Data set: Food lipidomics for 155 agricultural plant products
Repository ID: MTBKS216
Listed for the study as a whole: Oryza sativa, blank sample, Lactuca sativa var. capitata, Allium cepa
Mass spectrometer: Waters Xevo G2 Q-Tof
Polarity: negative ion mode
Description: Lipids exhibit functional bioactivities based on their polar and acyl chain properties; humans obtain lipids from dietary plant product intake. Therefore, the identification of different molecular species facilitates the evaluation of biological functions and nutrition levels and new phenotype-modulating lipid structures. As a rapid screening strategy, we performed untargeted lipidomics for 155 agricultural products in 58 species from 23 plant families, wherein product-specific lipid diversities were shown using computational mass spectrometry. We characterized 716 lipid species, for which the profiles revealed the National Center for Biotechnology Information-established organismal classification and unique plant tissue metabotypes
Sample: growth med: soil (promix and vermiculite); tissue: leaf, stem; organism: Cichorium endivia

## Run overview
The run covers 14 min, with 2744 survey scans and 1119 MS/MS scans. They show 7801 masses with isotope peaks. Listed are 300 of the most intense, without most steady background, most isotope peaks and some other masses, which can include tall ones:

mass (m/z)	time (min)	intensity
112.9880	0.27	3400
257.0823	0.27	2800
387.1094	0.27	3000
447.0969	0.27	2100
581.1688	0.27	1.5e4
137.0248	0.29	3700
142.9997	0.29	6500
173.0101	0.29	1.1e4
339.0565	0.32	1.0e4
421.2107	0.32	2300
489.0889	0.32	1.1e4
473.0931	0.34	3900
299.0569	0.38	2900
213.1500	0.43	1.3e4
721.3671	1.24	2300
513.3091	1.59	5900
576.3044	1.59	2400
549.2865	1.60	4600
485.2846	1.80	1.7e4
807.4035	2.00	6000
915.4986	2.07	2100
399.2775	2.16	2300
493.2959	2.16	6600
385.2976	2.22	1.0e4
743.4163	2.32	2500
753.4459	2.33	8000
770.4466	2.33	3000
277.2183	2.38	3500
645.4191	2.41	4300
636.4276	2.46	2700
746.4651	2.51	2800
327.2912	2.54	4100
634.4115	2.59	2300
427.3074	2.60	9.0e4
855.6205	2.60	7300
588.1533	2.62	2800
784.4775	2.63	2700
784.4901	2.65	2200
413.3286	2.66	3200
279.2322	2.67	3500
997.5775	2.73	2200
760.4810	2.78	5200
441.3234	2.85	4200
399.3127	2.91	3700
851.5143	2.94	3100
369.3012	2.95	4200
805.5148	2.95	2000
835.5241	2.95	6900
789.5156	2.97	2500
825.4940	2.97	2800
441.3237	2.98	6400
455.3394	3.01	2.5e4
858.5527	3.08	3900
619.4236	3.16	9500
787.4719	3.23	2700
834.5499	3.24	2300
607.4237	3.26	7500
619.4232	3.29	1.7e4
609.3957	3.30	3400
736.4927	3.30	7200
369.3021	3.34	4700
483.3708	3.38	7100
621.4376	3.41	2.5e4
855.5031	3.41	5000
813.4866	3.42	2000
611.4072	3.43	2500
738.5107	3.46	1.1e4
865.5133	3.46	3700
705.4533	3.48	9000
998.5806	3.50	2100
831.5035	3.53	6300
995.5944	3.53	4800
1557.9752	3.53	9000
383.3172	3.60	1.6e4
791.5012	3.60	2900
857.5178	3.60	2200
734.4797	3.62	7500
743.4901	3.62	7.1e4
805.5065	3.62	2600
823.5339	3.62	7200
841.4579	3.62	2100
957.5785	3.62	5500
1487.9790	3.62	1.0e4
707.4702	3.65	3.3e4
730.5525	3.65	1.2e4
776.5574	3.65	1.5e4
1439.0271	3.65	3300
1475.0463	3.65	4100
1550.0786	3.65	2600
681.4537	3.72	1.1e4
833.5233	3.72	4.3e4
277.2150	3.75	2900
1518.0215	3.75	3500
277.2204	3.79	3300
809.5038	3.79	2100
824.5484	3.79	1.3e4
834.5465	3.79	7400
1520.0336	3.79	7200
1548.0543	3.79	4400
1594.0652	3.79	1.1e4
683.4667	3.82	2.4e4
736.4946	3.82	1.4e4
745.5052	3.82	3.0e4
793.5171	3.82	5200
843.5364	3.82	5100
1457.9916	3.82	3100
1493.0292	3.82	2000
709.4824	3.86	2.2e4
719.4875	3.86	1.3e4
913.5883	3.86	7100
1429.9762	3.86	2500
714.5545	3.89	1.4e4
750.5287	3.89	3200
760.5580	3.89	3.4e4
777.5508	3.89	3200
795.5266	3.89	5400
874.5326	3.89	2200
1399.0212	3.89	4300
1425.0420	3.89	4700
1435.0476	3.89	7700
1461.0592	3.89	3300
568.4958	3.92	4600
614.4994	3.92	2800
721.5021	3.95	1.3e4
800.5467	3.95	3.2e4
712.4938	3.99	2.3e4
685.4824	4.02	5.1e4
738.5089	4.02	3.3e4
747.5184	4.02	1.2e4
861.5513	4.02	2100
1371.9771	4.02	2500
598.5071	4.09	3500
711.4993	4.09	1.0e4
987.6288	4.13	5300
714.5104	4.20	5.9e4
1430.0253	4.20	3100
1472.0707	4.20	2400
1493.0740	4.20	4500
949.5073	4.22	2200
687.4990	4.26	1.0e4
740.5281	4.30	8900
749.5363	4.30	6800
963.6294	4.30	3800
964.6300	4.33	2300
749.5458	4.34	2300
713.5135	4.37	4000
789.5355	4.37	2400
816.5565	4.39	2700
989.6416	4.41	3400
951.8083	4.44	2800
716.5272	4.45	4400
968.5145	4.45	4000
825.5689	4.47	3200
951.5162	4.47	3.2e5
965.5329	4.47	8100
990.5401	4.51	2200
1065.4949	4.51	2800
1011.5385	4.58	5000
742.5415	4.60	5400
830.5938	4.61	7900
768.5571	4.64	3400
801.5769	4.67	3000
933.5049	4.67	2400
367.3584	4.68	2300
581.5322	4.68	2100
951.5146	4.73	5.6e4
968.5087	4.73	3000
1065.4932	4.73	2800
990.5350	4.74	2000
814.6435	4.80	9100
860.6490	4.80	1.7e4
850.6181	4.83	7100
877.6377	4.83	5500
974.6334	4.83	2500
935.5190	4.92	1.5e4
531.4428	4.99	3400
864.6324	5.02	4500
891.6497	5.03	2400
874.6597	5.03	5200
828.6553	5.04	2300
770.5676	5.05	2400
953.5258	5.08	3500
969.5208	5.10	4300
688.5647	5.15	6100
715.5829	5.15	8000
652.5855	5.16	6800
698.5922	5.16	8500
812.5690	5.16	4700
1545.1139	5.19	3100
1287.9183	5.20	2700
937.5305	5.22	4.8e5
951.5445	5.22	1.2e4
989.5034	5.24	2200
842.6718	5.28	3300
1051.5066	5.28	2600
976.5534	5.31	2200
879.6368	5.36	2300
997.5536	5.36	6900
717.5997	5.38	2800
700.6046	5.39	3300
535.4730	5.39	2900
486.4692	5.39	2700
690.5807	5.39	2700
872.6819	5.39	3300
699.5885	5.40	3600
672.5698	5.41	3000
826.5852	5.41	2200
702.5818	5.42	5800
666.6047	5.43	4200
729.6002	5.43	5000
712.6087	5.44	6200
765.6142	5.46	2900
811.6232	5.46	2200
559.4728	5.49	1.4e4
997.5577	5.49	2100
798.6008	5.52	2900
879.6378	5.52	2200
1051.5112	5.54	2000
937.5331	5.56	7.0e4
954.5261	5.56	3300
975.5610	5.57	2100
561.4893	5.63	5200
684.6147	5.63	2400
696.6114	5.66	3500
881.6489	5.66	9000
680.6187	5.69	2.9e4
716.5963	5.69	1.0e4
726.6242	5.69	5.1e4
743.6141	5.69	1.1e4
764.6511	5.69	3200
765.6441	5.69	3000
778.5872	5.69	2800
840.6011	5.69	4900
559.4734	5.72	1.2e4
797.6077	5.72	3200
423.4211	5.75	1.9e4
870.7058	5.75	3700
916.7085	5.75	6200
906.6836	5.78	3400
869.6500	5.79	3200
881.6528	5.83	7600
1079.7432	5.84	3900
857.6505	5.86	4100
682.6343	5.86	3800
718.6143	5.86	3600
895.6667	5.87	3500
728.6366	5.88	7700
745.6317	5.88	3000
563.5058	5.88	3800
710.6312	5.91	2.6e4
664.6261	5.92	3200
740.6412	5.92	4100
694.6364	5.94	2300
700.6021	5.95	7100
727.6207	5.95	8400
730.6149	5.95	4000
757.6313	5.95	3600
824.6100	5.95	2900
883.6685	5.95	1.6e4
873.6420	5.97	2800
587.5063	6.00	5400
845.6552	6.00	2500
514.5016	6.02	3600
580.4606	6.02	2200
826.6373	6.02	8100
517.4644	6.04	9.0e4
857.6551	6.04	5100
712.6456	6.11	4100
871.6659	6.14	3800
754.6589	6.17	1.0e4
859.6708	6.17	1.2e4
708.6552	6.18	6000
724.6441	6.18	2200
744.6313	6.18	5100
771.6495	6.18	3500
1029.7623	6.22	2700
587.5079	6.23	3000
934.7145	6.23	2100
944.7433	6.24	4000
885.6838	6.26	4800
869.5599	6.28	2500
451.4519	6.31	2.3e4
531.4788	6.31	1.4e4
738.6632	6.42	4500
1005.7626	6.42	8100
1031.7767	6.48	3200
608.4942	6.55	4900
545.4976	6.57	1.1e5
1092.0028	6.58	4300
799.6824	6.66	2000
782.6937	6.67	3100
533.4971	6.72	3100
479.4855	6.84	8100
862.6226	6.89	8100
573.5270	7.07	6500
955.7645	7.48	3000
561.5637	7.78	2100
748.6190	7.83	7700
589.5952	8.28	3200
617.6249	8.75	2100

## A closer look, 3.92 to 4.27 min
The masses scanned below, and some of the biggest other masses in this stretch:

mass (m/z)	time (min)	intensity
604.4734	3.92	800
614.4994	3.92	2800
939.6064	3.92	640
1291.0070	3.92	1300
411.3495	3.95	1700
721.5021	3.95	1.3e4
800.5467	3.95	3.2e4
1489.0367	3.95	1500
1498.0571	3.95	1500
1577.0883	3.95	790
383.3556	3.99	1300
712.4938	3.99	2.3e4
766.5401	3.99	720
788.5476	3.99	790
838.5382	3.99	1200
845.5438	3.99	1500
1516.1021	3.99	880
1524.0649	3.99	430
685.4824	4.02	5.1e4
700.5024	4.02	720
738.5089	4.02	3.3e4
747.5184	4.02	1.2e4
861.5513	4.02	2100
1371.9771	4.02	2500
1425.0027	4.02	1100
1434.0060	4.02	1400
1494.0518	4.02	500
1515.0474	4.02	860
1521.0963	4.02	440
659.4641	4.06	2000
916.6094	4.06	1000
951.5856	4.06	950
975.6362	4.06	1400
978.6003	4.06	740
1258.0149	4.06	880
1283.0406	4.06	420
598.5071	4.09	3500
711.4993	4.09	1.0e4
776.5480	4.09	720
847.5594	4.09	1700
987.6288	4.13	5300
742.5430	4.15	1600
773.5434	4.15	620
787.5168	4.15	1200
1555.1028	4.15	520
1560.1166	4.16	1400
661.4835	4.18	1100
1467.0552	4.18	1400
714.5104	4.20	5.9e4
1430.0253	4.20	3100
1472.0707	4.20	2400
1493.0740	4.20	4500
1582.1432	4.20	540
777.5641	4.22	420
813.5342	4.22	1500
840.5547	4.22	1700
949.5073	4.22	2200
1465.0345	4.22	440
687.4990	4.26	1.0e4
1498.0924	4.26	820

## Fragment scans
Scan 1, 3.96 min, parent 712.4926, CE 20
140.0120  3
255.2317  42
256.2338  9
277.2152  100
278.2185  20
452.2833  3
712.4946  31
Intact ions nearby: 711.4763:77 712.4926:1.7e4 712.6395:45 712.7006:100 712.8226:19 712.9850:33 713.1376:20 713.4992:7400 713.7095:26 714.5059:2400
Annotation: phosphatidylethanolamine; PE 16:0_18:3; C39H72NO8P; [M-H]-.
Peak formulas, by exact mass: 712.4946: C39H71NO8P- precursor | 277.2152: C18H29O2- | 255.2317: C16H31O2-

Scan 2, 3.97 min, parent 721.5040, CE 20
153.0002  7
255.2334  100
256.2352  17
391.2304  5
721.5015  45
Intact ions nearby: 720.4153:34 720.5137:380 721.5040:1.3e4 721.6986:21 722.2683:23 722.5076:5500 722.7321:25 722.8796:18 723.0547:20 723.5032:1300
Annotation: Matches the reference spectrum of PG 16:0_16:0: C38H75O10P, ion [M-H]-. Class: phosphatidylglycerol (or its isomer BMP).
Peak formulas, by exact mass: 721.5015: C38H74O10P- precursor | 255.2334: C16H31O2-

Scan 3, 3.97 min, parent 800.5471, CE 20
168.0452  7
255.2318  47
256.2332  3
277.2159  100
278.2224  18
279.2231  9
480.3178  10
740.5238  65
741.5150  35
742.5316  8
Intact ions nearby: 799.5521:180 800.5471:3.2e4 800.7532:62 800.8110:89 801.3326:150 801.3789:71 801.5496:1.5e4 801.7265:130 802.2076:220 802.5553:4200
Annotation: Lipid: PC 16:0_18:3 (C42H78NO8P, [M+HCOO]-).
Peak formulas, by exact mass: 740.5238: C41H75NO8P- | 277.2159: C18H29O2- | 255.2318: C16H31O2- | 168.0452: C11H6NO-

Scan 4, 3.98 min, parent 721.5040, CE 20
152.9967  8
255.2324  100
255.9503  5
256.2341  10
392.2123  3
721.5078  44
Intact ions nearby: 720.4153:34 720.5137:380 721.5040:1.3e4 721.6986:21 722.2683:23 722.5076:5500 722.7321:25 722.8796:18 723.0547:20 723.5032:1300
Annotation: Lipid: PG 16:0_16:0 (C38H75O10P, [M-H]-).
Peak formulas, by exact mass: 721.5078: C38H74O10P- precursor | 255.2324: C16H31O2- | 152.9967: C3H6O5P-

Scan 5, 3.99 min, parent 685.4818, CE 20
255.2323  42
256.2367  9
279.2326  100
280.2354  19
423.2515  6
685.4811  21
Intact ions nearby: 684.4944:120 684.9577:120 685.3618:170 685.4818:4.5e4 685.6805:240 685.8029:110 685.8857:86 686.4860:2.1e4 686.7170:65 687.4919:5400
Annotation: Likely formula C38H71O8P ([M-H]-, ion C38H70O8P-). Likely class: Glycerophospholipids.
Peak formulas, by exact mass: 685.4811: C38H70O8P- precursor | 423.2515: C20H40O7P- | 279.2326: C18H31O2- | 255.2323: C16H31O2-
Possible structures for C38H71O8P [M-H]- (probability): CCCCCC=CCC=CCCCCCCCC(=O)OCC(COP(=O)(O)OC)OC(=O)CCCCCCCCCCCCCCC (in silico), p=0.13 | CCCCCCC=CCCCCCCCC(=O)OCC(COP(=O)(O)OC)OC(=O)CCCCCCCC=CCCCCCCCC, p=0.11 | CCCCCCCC=CCCCCCCCC(=O)OCC(COP(=O)(O)OC)OC(=O)CCCCCCCC=CCCCCCCC, p=0.04 | not listed, p=0.72

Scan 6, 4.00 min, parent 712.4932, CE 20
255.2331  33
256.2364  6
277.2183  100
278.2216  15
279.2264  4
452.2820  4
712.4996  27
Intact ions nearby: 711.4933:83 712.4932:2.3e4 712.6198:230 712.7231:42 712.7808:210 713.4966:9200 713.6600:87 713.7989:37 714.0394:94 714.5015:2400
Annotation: [M-H]- of PE 16:0_18:3, C39H72NO8P (rule-based lipid annotation).
Peak formulas, by exact mass: 712.4996: C39H71NO8P- precursor | 452.2820: C21H43NO7P- | 277.2183: C18H29O2- | 255.2331: C16H31O2-

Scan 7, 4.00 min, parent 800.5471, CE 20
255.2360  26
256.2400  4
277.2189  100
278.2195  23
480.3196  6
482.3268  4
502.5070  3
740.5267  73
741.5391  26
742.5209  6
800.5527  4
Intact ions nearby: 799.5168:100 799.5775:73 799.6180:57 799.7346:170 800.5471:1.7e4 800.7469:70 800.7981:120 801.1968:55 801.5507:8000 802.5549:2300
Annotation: [M+HCOO]- of PC 16:0_18:3, C42H78NO8P (rule-based lipid annotation). Chain lengths come from the fragments; sn-positions and double-bond positions are open.
Peak formulas, by exact mass: 800.5527: C43H79NO10P- precursor | 740.5267: C41H75NO8P- | 277.2189: C18H29O2-

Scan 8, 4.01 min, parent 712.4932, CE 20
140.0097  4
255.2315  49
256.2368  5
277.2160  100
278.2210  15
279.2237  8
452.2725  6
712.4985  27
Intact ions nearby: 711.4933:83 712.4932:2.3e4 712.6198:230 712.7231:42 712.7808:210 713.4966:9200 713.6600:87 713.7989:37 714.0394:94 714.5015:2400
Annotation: Likely formula C39H72NO8P ([M-H]-, ion C39H71NO8P-). Likely class: Glycerophospholipids.
Peak formulas, by exact mass: 712.4985: C39H71NO8P- precursor | 277.2160: C18H29O2- | 255.2315: C16H31O2-

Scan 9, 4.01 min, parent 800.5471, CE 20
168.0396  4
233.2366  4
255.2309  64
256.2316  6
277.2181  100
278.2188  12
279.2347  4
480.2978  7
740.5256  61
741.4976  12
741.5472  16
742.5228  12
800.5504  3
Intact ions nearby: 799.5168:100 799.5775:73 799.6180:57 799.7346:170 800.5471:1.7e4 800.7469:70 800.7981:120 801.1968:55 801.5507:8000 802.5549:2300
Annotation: phosphatidylcholine; PC 16:0_18:3; C42H78NO8P; [M+HCOO]-. Chain lengths come from the fragments; sn-positions and double-bond positions are open.
Peak formulas, by exact mass: 800.5504: C43H79NO10P- precursor | 740.5256: C41H75NO8P- | 480.2978: C26H42NO7- | 279.2347: C18H31O2- | 277.2181: C18H29O2- | 255.2309: C16H31O2-

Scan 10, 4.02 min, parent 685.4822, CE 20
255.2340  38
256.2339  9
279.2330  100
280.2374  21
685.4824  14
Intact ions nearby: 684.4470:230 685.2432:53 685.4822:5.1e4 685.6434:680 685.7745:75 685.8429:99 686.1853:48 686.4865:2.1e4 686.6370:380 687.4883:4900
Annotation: Likely formula C38H71O8P ([M-H]-, ion C38H70O8P-).
Peak formulas, by exact mass: 685.4824: C38H70O8P- precursor | 279.2330: C18H31O2- | 255.2340: C16H31O2-
Possible structures for C38H71O8P [M-H]- (probability): CCCCCC=CCC=CCCCCCCCC(=O)OCC(COP(=O)(O)OC)OC(=O)CCCCCCCCCCCCCCC (in silico), p=0.13 | CCCCCCC=CCCCCCCCC(=O)OCC(COP(=O)(O)OC)OC(=O)CCCCCCCC=CCCCCCCCC, p=0.11 | CCCCCCCC=CCCCCCCCC(=O)OCC(COP(=O)(O)OC)OC(=O)CCCCCCCC=CCCCCCCC, p=0.04 | not listed, p=0.72

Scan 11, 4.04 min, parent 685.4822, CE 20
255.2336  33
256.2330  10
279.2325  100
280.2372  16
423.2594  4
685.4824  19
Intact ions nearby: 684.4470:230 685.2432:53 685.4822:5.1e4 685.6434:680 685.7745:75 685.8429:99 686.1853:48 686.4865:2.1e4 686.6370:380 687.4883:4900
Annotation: Likely formula C38H71O8P ([M-H]-, ion C38H70O8P-). Likely class: Glycerophospholipids.
Peak formulas, by exact mass: 685.4824: C38H70O8P- precursor | 279.2325: C18H31O2- | 255.2336: C16H31O2-
Possible structures for C38H71O8P [M-H]- (probability): CCCCCC=CCC=CCCCCCCCC(=O)OCC(COP(=O)(O)OC)OC(=O)CCCCCCCCCCCCCCC (in silico), p=0.13 | CCCCCCC=CCCCCCCCC(=O)OCC(COP(=O)(O)OC)OC(=O)CCCCCCCC=CCCCCCCCC, p=0.11 | CCCCCCCC=CCCCCCCCC(=O)OCC(COP(=O)(O)OC)OC(=O)CCCCCCCC=CCCCCCCC, p=0.04 | not listed, p=0.72

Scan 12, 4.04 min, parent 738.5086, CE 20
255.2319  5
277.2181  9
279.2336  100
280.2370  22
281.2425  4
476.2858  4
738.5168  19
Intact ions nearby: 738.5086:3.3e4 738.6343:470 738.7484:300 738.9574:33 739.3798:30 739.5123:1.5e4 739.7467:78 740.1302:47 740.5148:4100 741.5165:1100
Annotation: Likely formula C41H74NO8P ([M-H]-, ion C41H73NO8P-). Likely class: Glycerophospholipids.
Peak formulas, by exact mass: 738.5168: C41H73NO8P- precursor | 279.2336: C18H31O2- | 277.2181: C18H29O2- | 255.2319: C16H31O2-

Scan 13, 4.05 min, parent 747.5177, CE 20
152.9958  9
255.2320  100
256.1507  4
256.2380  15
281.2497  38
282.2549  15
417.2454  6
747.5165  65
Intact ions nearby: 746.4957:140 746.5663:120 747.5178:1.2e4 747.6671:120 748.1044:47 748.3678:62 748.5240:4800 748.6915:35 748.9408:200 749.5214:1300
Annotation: Level 3: PG 16:0_18:1 | C40H77O10P | [M-H]-. Chain lengths come from the fragments; sn-positions and double-bond positions are open.
Peak formulas, by exact mass: 747.5165: C40H76O10P- precursor | 281.2497: C18H33O2- | 255.2320: C16H31O2- | 152.9958: C3H6O5P-

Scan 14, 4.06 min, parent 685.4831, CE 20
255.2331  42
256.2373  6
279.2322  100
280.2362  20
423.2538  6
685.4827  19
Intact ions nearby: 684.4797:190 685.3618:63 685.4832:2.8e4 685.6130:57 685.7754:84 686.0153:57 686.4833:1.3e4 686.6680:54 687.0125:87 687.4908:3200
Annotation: Likely formula C38H71O8P ([M-H]-, ion C38H70O8P-). Likely class: Glycerophospholipids.
Peak formulas, by exact mass: 685.4827: C38H70O8P- precursor | 423.2538: C20H40O7P- | 279.2322: C18H31O2- | 255.2331: C16H31O2-
Possible structures for C38H71O8P [M-H]- (probability): CCCCCC=CCC=CCCCCCCCC(=O)OCC(COP(=O)(O)OC)OC(=O)CCCCCCCCCCCCCCC (in silico), p=0.13 | CCCCCCC=CCCCCCCCC(=O)OCC(COP(=O)(O)OC)OC(=O)CCCCCCCC=CCCCCCCCC, p=0.11 | CCCCCCCC=CCCCCCCCC(=O)OCC(COP(=O)(O)OC)OC(=O)CCCCCCCC=CCCCCCCC, p=0.04 | not listed, p=0.72

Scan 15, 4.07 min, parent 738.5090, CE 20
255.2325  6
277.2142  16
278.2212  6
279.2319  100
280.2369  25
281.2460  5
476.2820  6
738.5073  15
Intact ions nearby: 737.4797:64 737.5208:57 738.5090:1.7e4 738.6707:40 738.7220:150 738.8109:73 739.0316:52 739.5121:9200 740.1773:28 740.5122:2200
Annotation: Lipid: PE 18:2_18:2 (C41H74NO8P, [M-H]-).
Peak formulas, by exact mass: 738.5073: C41H73NO8P- precursor | 476.2820: C23H43NO7P- | 279.2319: C18H31O2- | 255.2325: C16H31O2-

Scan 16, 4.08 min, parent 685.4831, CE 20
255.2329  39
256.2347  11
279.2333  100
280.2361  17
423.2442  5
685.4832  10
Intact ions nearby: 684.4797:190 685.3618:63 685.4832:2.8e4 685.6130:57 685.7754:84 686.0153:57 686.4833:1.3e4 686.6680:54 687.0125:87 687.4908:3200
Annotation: Likely formula C38H71O8P ([M-H]-, ion C38H70O8P-).
Peak formulas, by exact mass: 685.4832: C38H70O8P- precursor | 279.2333: C18H31O2- | 255.2329: C16H31O2-
Possible structures for C38H71O8P [M-H]- (probability): CCCCCC=CCC=CCCCCCCCC(=O)OCC(COP(=O)(O)OC)OC(=O)CCCCCCCCCCCCCCC (in silico), p=0.13 | CCCCCCC=CCCCCCCCC(=O)OCC(COP(=O)(O)OC)OC(=O)CCCCCCCC=CCCCCCCCC, p=0.11 | CCCCCCCC=CCCCCCCCC(=O)OCC(COP(=O)(O)OC)OC(=O)CCCCCCCC=CCCCCCCC, p=0.04 | not listed, p=0.72

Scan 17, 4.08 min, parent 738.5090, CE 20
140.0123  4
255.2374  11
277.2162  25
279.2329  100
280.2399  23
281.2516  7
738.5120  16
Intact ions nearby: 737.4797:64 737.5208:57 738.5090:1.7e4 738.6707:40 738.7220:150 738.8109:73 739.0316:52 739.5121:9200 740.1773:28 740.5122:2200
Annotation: Lipid: PE 18:2_18:2 (C41H74NO8P, [M-H]-). Double-bond positions are not determined.
Peak formulas, by exact mass: 738.5120: C41H73NO8P- precursor | 279.2329: C18H31O2- | 277.2162: C18H29O2-

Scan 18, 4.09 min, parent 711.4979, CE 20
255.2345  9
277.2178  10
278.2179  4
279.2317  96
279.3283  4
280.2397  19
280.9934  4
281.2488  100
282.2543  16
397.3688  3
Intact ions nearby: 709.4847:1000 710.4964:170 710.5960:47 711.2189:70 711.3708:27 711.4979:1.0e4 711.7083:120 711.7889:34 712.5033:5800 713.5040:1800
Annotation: Likely formula C40H73O8P ([M-H]-, ion C40H72O8P-). Likely class: Glycerophospholipids.
Peak formulas, by exact mass: 281.2488: C18H33O2- | 279.2317: C18H31O2- | 277.2178: C18H29O2- | 255.2345: C16H31O2-
Possible structures for C40H73O8P [M-H]- (probability): CCCCCC=CCC=CCCCCCCCC(=O)OCC(COP(=O)(O)OC)OC(=O)CCCCCCCC=CCCCCCCCC (in silico), p=0.10 | CCCCCC=CCC=CCCCCCCCCCC(=O)OC(COC(=O)CCCCCCCC=CCCCCCC)COP(=O)(O)OC, p=0.04 | CCCCCC=CCC=CCCCCCCCC(=O)OC(COC(=O)CCCCCCCC=CCCCCCCC)COP(=O)(O)OCC, p=0.03 | not listed, p=0.83

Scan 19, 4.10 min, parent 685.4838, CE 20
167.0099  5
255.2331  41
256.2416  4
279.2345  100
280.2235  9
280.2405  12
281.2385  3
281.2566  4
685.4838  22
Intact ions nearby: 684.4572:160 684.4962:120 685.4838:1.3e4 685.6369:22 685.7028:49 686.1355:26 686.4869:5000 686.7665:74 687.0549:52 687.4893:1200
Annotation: Likely formula C38H71O8P ([M-H]-, ion C38H70O8P-).
Peak formulas, by exact mass: 685.4838: C38H70O8P- precursor | 279.2345: C18H31O2- | 255.2331: C16H31O2-
Possible structures for C38H71O8P [M-H]- (probability): CCCCCC=CCC=CCCCCCCCC(=O)OCC(COP(=O)(O)OC)OC(=O)CCCCCCCCCCCCCCC (in silico), p=0.13 | CCCCCCC=CCCCCCCCC(=O)OCC(COP(=O)(O)OC)OC(=O)CCCCCCCC=CCCCCCCCC, p=0.11 | CCCCCCCC=CCCCCCCCC(=O)OCC(COP(=O)(O)OC)OC(=O)CCCCCCCC=CCCCCCCC, p=0.04 | not listed, p=0.72

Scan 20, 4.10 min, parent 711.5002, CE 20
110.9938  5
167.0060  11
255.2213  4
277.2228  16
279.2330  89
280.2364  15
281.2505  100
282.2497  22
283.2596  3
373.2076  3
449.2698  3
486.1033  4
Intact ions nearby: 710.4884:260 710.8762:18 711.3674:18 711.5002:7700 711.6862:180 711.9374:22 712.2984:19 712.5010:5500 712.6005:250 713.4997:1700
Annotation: Likely formula C40H73O8P ([M-H]-, ion C40H72O8P-). Likely class: Glycerophospholipids.
Peak formulas, by exact mass: 281.2505: C18H33O2- | 279.2330: C18H31O2-
Possible structures for C40H73O8P [M-H]- (probability): CCCCCC=CCC=CCCCCCCCC(=O)OCC(COP(=O)(O)OC)OC(=O)CCCCCCCC=CCCCCCCCC (in silico), p=0.10 | CCCCCC=CCC=CCCCCCCCCCC(=O)OC(COC(=O)CCCCCCCC=CCCCCCC)COP(=O)(O)OC, p=0.04 | CCCCCC=CCC=CCCCCCCCC(=O)OC(COC(=O)CCCCCCCC=CCCCCCCC)COP(=O)(O)OCC, p=0.03 | not listed, p=0.83

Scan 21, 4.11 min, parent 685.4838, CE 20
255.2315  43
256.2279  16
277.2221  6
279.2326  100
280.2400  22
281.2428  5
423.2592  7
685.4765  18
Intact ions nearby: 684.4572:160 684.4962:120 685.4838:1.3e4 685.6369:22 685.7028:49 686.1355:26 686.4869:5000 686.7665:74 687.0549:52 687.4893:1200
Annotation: Likely formula C38H71O8P ([M-H]-, ion C38H70O8P-). Likely class: Glycerophospholipids.
Peak formulas, by exact mass: 685.4765: C38H70O8P- precursor | 279.2326: C18H31O2- | 255.2315: C16H31O2-
Possible structures for C38H71O8P [M-H]- (probability): CCCCCC=CCC=CCCCCCCCC(=O)OCC(COP(=O)(O)OC)OC(=O)CCCCCCCCCCCCCCC (in silico), p=0.13 | CCCCCCC=CCCCCCCCC(=O)OCC(COP(=O)(O)OC)OC(=O)CCCCCCCC=CCCCCCCCC, p=0.11 | CCCCCCCC=CCCCCCCCC(=O)OCC(COP(=O)(O)OC)OC(=O)CCCCCCCC=CCCCCCCC, p=0.04 | not listed, p=0.72

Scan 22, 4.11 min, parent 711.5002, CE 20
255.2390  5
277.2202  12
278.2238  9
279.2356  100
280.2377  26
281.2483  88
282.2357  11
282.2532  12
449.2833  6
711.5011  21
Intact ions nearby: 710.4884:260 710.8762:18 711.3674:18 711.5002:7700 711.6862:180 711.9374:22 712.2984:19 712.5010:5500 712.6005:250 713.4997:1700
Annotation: C40H73O8P, seen as [M-H]-: *OCC(COP(=O)(O)OC)O* with * = 2 chains, 36:3 in total.
Peak formulas, by exact mass: 711.5011: C40H72O8P- precursor | 449.2833: C26H42O4P- | 281.2483: C18H33O2- | 279.2356: C18H31O2-

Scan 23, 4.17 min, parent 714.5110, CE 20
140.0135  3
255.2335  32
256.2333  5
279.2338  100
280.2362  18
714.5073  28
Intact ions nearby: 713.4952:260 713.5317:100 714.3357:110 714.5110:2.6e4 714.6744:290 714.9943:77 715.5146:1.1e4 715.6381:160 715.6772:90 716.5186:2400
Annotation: PE 16:0_18:2, C39H74NO8P, [M-H]-; phosphatidylethanolamine by its class-specific fragments.
Peak formulas, by exact mass: 714.5073: C39H73NO8P- precursor | 279.2338: C18H31O2- | 255.2335: C16H31O2-

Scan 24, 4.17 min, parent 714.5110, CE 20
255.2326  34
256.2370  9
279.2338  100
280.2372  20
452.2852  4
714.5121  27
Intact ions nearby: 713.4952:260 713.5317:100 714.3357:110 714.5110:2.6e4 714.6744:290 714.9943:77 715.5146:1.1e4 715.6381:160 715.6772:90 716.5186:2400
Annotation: Level 3: PE 16:0_18:2 | C39H74NO8P | [M-H]-.
Peak formulas, by exact mass: 714.5121: C39H73NO8P- precursor | 279.2338: C18H31O2- | 255.2326: C16H31O2-

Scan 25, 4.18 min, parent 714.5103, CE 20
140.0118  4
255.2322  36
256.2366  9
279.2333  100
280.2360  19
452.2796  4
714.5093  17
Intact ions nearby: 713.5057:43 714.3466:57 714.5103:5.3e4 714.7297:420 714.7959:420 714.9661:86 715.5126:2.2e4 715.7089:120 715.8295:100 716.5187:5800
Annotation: Lipid: PE 16:0_18:2 (C39H74NO8P, [M-H]-).
Peak formulas, by exact mass: 714.5093: C39H73NO8P- precursor | 279.2333: C18H31O2- | 255.2322: C16H31O2-

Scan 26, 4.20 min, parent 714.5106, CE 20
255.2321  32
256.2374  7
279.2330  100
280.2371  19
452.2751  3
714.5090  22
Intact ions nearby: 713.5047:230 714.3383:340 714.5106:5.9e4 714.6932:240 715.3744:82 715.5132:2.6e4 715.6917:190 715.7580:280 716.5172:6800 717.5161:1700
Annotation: Lipid: PE 16:0_18:2 (C39H74NO8P, [M-H]-).
Peak formulas, by exact mass: 714.5090: C39H73NO8P- precursor | 279.2330: C18H31O2- | 255.2321: C16H31O2-

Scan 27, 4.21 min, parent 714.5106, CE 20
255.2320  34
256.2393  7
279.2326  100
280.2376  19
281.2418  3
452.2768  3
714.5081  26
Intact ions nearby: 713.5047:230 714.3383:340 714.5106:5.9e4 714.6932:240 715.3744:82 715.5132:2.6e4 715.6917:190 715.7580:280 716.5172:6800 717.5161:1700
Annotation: Likely formula C39H74NO8P ([M-H]-, ion C39H73NO8P-). Likely class: Glycerophospholipids.
Peak formulas, by exact mass: 714.5081: C39H73NO8P- precursor | 279.2326: C18H31O2- | 255.2320: C16H31O2-

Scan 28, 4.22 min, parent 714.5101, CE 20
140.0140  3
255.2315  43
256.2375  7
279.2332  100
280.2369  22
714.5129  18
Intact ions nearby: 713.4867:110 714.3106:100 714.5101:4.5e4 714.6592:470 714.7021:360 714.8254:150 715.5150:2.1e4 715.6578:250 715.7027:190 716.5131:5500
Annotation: Likely formula C39H74NO8P ([M-H]-, ion C39H73NO8P-). Likely class: Glycerophospholipids.
Peak formulas, by exact mass: 714.5129: C39H73NO8P- precursor | 279.2332: C18H31O2- | 255.2315: C16H31O2-

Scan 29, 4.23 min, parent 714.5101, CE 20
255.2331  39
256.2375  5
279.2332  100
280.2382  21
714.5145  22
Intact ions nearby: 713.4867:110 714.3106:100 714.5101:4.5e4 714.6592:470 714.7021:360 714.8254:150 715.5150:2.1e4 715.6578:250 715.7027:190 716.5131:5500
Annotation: phosphatidylethanolamine; PE 16:0_18:2; C39H74NO8P; [M-H]-. Double-bond positions are not determined.
Peak formulas, by exact mass: 714.5145: C39H73NO8P- precursor | 279.2332: C18H31O2- | 255.2331: C16H31O2-

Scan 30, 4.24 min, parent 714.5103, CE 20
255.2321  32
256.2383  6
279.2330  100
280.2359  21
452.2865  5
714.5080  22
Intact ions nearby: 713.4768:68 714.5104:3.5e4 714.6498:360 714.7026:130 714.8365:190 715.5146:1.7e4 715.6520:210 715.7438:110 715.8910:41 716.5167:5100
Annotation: phosphatidylethanolamine; PE 16:0_18:2; C39H74NO8P; [M-H]-.
Peak formulas, by exact mass: 714.5080: C39H73NO8P- precursor | 279.2330: C18H31O2- | 255.2321: C16H31O2-

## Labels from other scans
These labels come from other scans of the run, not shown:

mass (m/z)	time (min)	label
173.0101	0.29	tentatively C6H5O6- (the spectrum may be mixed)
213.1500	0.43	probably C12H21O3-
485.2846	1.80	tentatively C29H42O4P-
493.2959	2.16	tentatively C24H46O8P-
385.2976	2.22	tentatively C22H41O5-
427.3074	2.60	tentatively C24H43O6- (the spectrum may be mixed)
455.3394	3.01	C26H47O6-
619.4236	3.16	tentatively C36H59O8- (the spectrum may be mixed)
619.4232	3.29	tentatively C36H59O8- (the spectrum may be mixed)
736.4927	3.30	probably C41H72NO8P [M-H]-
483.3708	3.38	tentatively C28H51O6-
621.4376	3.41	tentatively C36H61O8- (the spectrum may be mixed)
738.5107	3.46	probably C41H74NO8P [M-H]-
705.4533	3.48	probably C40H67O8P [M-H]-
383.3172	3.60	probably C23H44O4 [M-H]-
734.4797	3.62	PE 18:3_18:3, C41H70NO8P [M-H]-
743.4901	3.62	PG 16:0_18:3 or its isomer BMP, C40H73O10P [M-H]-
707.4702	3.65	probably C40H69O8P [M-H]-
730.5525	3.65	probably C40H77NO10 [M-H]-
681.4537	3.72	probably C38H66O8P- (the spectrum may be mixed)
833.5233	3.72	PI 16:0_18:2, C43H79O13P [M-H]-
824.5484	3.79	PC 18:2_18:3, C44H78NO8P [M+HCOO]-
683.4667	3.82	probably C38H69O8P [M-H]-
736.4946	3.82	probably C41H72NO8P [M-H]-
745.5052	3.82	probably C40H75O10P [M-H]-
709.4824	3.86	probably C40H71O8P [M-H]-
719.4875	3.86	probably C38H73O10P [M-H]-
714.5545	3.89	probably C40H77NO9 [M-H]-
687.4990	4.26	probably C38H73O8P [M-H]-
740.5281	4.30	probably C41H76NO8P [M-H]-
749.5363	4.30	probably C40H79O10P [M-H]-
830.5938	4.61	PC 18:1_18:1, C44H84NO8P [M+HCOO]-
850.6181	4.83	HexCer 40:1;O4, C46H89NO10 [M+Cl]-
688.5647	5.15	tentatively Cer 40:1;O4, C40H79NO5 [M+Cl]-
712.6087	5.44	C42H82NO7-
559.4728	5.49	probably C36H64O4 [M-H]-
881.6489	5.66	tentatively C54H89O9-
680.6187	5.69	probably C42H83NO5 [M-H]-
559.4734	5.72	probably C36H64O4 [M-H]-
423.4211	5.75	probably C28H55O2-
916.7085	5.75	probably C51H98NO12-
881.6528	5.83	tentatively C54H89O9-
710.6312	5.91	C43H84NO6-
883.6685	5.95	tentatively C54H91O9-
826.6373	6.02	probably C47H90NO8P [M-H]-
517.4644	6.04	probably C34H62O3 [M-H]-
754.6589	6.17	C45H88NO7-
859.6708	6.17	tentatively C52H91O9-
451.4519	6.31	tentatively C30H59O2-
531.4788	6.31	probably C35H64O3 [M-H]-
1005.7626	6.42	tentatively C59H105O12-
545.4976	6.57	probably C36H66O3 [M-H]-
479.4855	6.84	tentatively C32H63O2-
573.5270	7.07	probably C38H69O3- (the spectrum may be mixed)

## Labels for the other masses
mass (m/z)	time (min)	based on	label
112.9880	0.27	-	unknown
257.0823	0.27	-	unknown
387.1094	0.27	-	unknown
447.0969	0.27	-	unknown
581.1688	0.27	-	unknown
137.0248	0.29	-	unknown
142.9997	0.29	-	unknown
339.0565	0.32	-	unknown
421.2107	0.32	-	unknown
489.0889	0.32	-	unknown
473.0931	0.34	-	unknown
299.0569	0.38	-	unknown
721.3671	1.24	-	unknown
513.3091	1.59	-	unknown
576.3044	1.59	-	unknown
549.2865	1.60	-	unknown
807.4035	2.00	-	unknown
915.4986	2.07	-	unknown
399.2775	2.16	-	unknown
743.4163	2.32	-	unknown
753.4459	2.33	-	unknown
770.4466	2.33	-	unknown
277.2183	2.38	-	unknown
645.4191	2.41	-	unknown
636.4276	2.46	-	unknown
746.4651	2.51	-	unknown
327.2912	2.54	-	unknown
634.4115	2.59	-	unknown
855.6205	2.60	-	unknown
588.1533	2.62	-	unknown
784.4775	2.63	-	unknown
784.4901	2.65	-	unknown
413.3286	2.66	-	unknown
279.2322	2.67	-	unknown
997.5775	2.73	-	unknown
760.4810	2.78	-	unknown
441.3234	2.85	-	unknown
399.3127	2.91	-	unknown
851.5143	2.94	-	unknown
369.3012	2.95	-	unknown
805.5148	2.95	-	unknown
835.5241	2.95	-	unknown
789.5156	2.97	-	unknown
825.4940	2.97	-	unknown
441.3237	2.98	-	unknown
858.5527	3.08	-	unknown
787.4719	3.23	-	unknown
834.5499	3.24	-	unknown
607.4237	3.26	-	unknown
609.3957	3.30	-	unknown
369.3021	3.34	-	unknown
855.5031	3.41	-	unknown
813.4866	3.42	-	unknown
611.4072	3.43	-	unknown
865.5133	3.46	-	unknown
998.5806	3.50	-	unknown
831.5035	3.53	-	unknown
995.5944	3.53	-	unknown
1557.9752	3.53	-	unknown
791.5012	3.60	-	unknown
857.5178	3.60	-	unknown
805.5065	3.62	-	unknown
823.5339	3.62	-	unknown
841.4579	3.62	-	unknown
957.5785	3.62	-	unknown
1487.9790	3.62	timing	probably [2M-H]- of the molecule that gives 743.4901 (PG 16:0_18:3 or its isomer BMP)
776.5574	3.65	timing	probably [M+HCOO]- of the molecule that gives 730.5525 (C40H77NO10)
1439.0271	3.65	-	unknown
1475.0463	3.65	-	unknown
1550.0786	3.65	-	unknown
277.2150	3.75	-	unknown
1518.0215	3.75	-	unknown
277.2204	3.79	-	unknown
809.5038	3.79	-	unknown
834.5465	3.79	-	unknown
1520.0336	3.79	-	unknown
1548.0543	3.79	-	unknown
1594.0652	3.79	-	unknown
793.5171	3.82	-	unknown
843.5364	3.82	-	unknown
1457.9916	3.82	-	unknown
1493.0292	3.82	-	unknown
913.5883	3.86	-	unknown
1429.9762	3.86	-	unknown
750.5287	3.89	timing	probably [M+Cl]- of the molecule that gives 714.5545 (C40H77NO9)
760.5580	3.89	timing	probably [M+HCOO]- of the molecule that gives 714.5545 (C40H77NO9)
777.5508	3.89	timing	probably [M+NO3]- of the molecule that gives 714.5545 (C40H77NO9)
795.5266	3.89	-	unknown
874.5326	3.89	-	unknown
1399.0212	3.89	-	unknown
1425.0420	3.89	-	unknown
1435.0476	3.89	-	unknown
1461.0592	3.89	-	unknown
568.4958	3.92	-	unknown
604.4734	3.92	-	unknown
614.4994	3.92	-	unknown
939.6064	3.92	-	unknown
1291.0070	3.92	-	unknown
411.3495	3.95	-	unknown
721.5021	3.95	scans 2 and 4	putatively PG 16:0_16:0 or its isomer BMP, C38H75O10P [M-H]-
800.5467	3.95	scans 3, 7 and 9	PC 16:0_18:3, C42H78NO8P [M+HCOO]-
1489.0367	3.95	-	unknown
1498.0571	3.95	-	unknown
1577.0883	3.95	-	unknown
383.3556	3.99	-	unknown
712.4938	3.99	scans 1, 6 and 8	PE 16:0_18:3, C39H72NO8P [M-H]-
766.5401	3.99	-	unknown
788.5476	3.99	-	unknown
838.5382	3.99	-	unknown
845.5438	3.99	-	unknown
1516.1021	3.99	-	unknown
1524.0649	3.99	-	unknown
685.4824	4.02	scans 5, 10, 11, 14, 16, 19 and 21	probably C38H71O8P [M-H]-
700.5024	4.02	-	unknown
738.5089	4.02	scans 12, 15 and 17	PE 18:2_18:2, C41H74NO8P [M-H]-
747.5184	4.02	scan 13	PG 16:0_18:1 or its isomer BMP, C40H77O10P [M-H]-
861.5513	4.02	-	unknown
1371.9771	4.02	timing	probably [2M-H]- of the molecule that gives 685.4824 (C38H71O8P)
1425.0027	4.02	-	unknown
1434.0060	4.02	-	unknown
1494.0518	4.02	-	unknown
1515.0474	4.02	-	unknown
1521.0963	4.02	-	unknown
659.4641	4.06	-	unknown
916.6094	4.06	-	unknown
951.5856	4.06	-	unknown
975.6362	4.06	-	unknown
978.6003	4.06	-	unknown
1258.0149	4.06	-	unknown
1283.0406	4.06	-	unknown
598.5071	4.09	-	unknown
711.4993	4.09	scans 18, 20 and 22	probably C40H73O8P [M-H]-
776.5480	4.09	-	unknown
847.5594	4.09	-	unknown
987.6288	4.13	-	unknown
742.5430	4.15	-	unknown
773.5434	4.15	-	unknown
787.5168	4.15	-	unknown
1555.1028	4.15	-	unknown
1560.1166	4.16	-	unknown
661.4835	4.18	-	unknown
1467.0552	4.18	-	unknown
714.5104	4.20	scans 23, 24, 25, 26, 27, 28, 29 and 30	PE 16:0_18:2, C39H74NO8P [M-H]-
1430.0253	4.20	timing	probably [2M-H]- of the molecule that gives 714.5104 (PE 16:0_18:2)
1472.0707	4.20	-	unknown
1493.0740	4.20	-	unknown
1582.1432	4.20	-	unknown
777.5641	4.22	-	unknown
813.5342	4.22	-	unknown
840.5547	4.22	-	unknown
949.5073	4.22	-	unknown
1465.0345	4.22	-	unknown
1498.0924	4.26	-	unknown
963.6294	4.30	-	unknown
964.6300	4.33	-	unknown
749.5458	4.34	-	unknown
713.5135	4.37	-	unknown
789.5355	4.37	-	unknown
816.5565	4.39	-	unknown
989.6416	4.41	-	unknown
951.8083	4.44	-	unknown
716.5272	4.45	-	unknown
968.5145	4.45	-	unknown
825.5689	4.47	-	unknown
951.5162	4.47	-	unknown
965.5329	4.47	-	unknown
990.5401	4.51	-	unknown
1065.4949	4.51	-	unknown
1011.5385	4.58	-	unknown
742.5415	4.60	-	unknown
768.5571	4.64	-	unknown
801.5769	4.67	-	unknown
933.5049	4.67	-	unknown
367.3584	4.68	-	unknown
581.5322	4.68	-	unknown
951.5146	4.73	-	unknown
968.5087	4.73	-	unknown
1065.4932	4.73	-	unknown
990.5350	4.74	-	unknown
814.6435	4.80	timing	probably [M-H]- of the molecule that gives 850.6181 (HexCer 40:1;O4)
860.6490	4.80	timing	probably [M+HCOO]- of the molecule that gives 850.6181 (HexCer 40:1;O4)
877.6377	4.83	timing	probably [M+NO3]- of the molecule that gives 850.6181 (HexCer 40:1;O4)
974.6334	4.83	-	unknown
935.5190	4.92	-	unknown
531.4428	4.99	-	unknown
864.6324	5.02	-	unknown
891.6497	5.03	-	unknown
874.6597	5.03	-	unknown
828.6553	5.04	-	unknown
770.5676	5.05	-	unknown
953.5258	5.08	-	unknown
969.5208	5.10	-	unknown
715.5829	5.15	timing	probably [M+NO3]- of the molecule that gives 688.5647 (tentatively Cer 40:1;O4)
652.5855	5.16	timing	probably [M-H]- of the molecule that gives 688.5647 (tentatively Cer 40:1;O4)
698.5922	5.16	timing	probably [M+HCOO]- of the molecule that gives 688.5647 (tentatively Cer 40:1;O4)
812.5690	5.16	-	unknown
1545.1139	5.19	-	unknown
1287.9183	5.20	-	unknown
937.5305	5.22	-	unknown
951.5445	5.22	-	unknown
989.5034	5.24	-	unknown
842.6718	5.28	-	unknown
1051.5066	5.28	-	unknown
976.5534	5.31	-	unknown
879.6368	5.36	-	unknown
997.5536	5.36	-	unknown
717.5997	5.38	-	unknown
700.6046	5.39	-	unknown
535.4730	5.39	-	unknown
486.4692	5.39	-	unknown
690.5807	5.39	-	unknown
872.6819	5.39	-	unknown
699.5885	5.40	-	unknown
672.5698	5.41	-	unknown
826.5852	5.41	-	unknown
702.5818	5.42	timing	probably [M+Cl]- of the molecule that gives 712.6087 (C41H81NO5)
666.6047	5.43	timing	probably [M-H]- of the molecule that gives 712.6087 (C41H81NO5)
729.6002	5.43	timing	probably [M+NO3]- of the molecule that gives 712.6087 (C41H81NO5)
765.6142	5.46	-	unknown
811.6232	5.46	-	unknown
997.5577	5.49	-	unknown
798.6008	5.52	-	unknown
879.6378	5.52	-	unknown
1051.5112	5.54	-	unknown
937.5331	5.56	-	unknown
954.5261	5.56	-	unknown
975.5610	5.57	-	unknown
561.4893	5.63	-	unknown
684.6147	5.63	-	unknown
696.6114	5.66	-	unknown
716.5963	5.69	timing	probably [M+Cl]- of the molecule that gives 680.6187 (C42H83NO5)
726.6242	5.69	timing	probably [M+HCOO]- of the molecule that gives 680.6187 (C42H83NO5)
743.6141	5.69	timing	probably [M+NO3]- of the molecule that gives 680.6187 (C42H83NO5)
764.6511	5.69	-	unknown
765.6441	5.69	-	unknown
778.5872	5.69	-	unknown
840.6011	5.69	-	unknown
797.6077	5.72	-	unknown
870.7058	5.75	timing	probably [M-H]- of the molecule that gives 916.7085 (C50H97NO10)
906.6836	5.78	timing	probably [M+Cl]- of the molecule that gives 916.7085 (C50H97NO10)
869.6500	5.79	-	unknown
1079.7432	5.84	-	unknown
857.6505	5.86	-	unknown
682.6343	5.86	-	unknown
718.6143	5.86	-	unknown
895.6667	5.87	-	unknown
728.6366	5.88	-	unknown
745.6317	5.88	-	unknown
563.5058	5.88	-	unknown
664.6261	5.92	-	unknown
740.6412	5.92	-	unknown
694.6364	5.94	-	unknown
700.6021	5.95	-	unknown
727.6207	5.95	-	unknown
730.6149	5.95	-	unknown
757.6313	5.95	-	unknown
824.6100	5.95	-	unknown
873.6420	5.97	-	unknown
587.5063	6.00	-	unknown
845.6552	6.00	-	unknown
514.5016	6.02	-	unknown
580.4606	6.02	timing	probably [M+NO3]- of the molecule that gives 517.4644 (C34H62O3)
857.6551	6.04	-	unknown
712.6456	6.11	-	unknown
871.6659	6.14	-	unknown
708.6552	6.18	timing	probably [M-H]- of the molecule that gives 754.6589 (C44H87NO5)
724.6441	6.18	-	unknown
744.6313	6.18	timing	probably [M+Cl]- of the molecule that gives 754.6589 (C44H87NO5)
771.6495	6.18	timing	probably [M+NO3]- of the molecule that gives 754.6589 (C44H87NO5)
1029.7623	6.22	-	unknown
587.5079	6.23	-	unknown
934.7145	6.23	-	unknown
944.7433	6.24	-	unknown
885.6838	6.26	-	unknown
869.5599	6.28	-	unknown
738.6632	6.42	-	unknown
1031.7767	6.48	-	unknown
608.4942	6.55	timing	probably [M+NO3]- of the molecule that gives 545.4976 (C36H66O3)
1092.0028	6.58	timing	probably [2M-H]- of the molecule that gives 545.4976 (C36H66O3)
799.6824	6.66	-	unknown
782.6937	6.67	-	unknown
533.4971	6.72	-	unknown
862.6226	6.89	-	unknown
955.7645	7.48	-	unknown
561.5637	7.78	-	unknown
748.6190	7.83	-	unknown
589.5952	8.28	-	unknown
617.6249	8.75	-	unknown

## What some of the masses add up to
- At 3.62 min, 2 masses probably come from one molecule, PG 16:0_18:3 or its isomer BMP (C40H73O10P): 743.4901 [M-H]- and 1487.9790 [2M-H]-.
- At 3.65 min, 2 masses probably come from one molecule, C40H77NO10: 730.5525 [M-H]- and 776.5574 [M+HCOO]-.
- At 3.89 min, 4 masses probably come from one molecule, C40H77NO9: 714.5545 [M-H]-, 760.5580 [M+HCOO]-, 750.5287 [M+Cl]- and 777.5508 [M+NO3]-.
- At 4.02 min, 2 masses probably come from one molecule, C38H71O8P: 685.4824 [M-H]- and 1371.9771 [2M-H]-.
- At 4.20 min, 2 masses probably come from one molecule, PE 16:0_18:2 (C39H74NO8P): 714.5104 [M-H]- and 1430.0253 [2M-H]-.
- At 4.83 min, 4 masses probably come from one molecule, HexCer 40:1;O4 (C46H89NO10): 850.6181 [M+Cl]-, 814.6435 [M-H]-, 860.6490 [M+HCOO]- and 877.6377 [M+NO3]-.
- At 5.15 min, 4 masses probably come from one molecule, tentatively Cer 40:1;O4 (C40H79NO5): 688.5647 [M+Cl]-, 652.5855 [M-H]-, 698.5922 [M+HCOO]- and 715.5829 [M+NO3]-.
- At 5.44 min, 4 masses probably come from one molecule, C41H81NO5: 712.6087 [M+HCOO]-, 666.6047 [M-H]-, 702.5818 [M+Cl]- and 729.6002 [M+NO3]-.
- At 5.69 min, 4 masses probably come from one molecule, C42H83NO5: 680.6187 [M-H]-, 726.6242 [M+HCOO]-, 716.5963 [M+Cl]- and 743.6141 [M+NO3]-.
- At 5.75 min, 3 masses probably come from one molecule, C50H97NO10: 916.7085 [M+HCOO]-, 870.7058 [M-H]- and 906.6836 [M+Cl]-.
- At 6.04 min, 2 masses probably come from one molecule, C34H62O3: 517.4644 [M-H]- and 580.4606 [M+NO3]-.
- At 6.17 min, 4 masses probably come from one molecule, C44H87NO5: 754.6589 [M+HCOO]-, 708.6552 [M-H]-, 744.6313 [M+Cl]- and 771.6495 [M+NO3]-.
- At 6.57 min, 3 masses probably come from one molecule, C36H66O3: 545.4976 [M-H]-, 608.4942 [M+NO3]- and 1092.0028 [2M-H]-.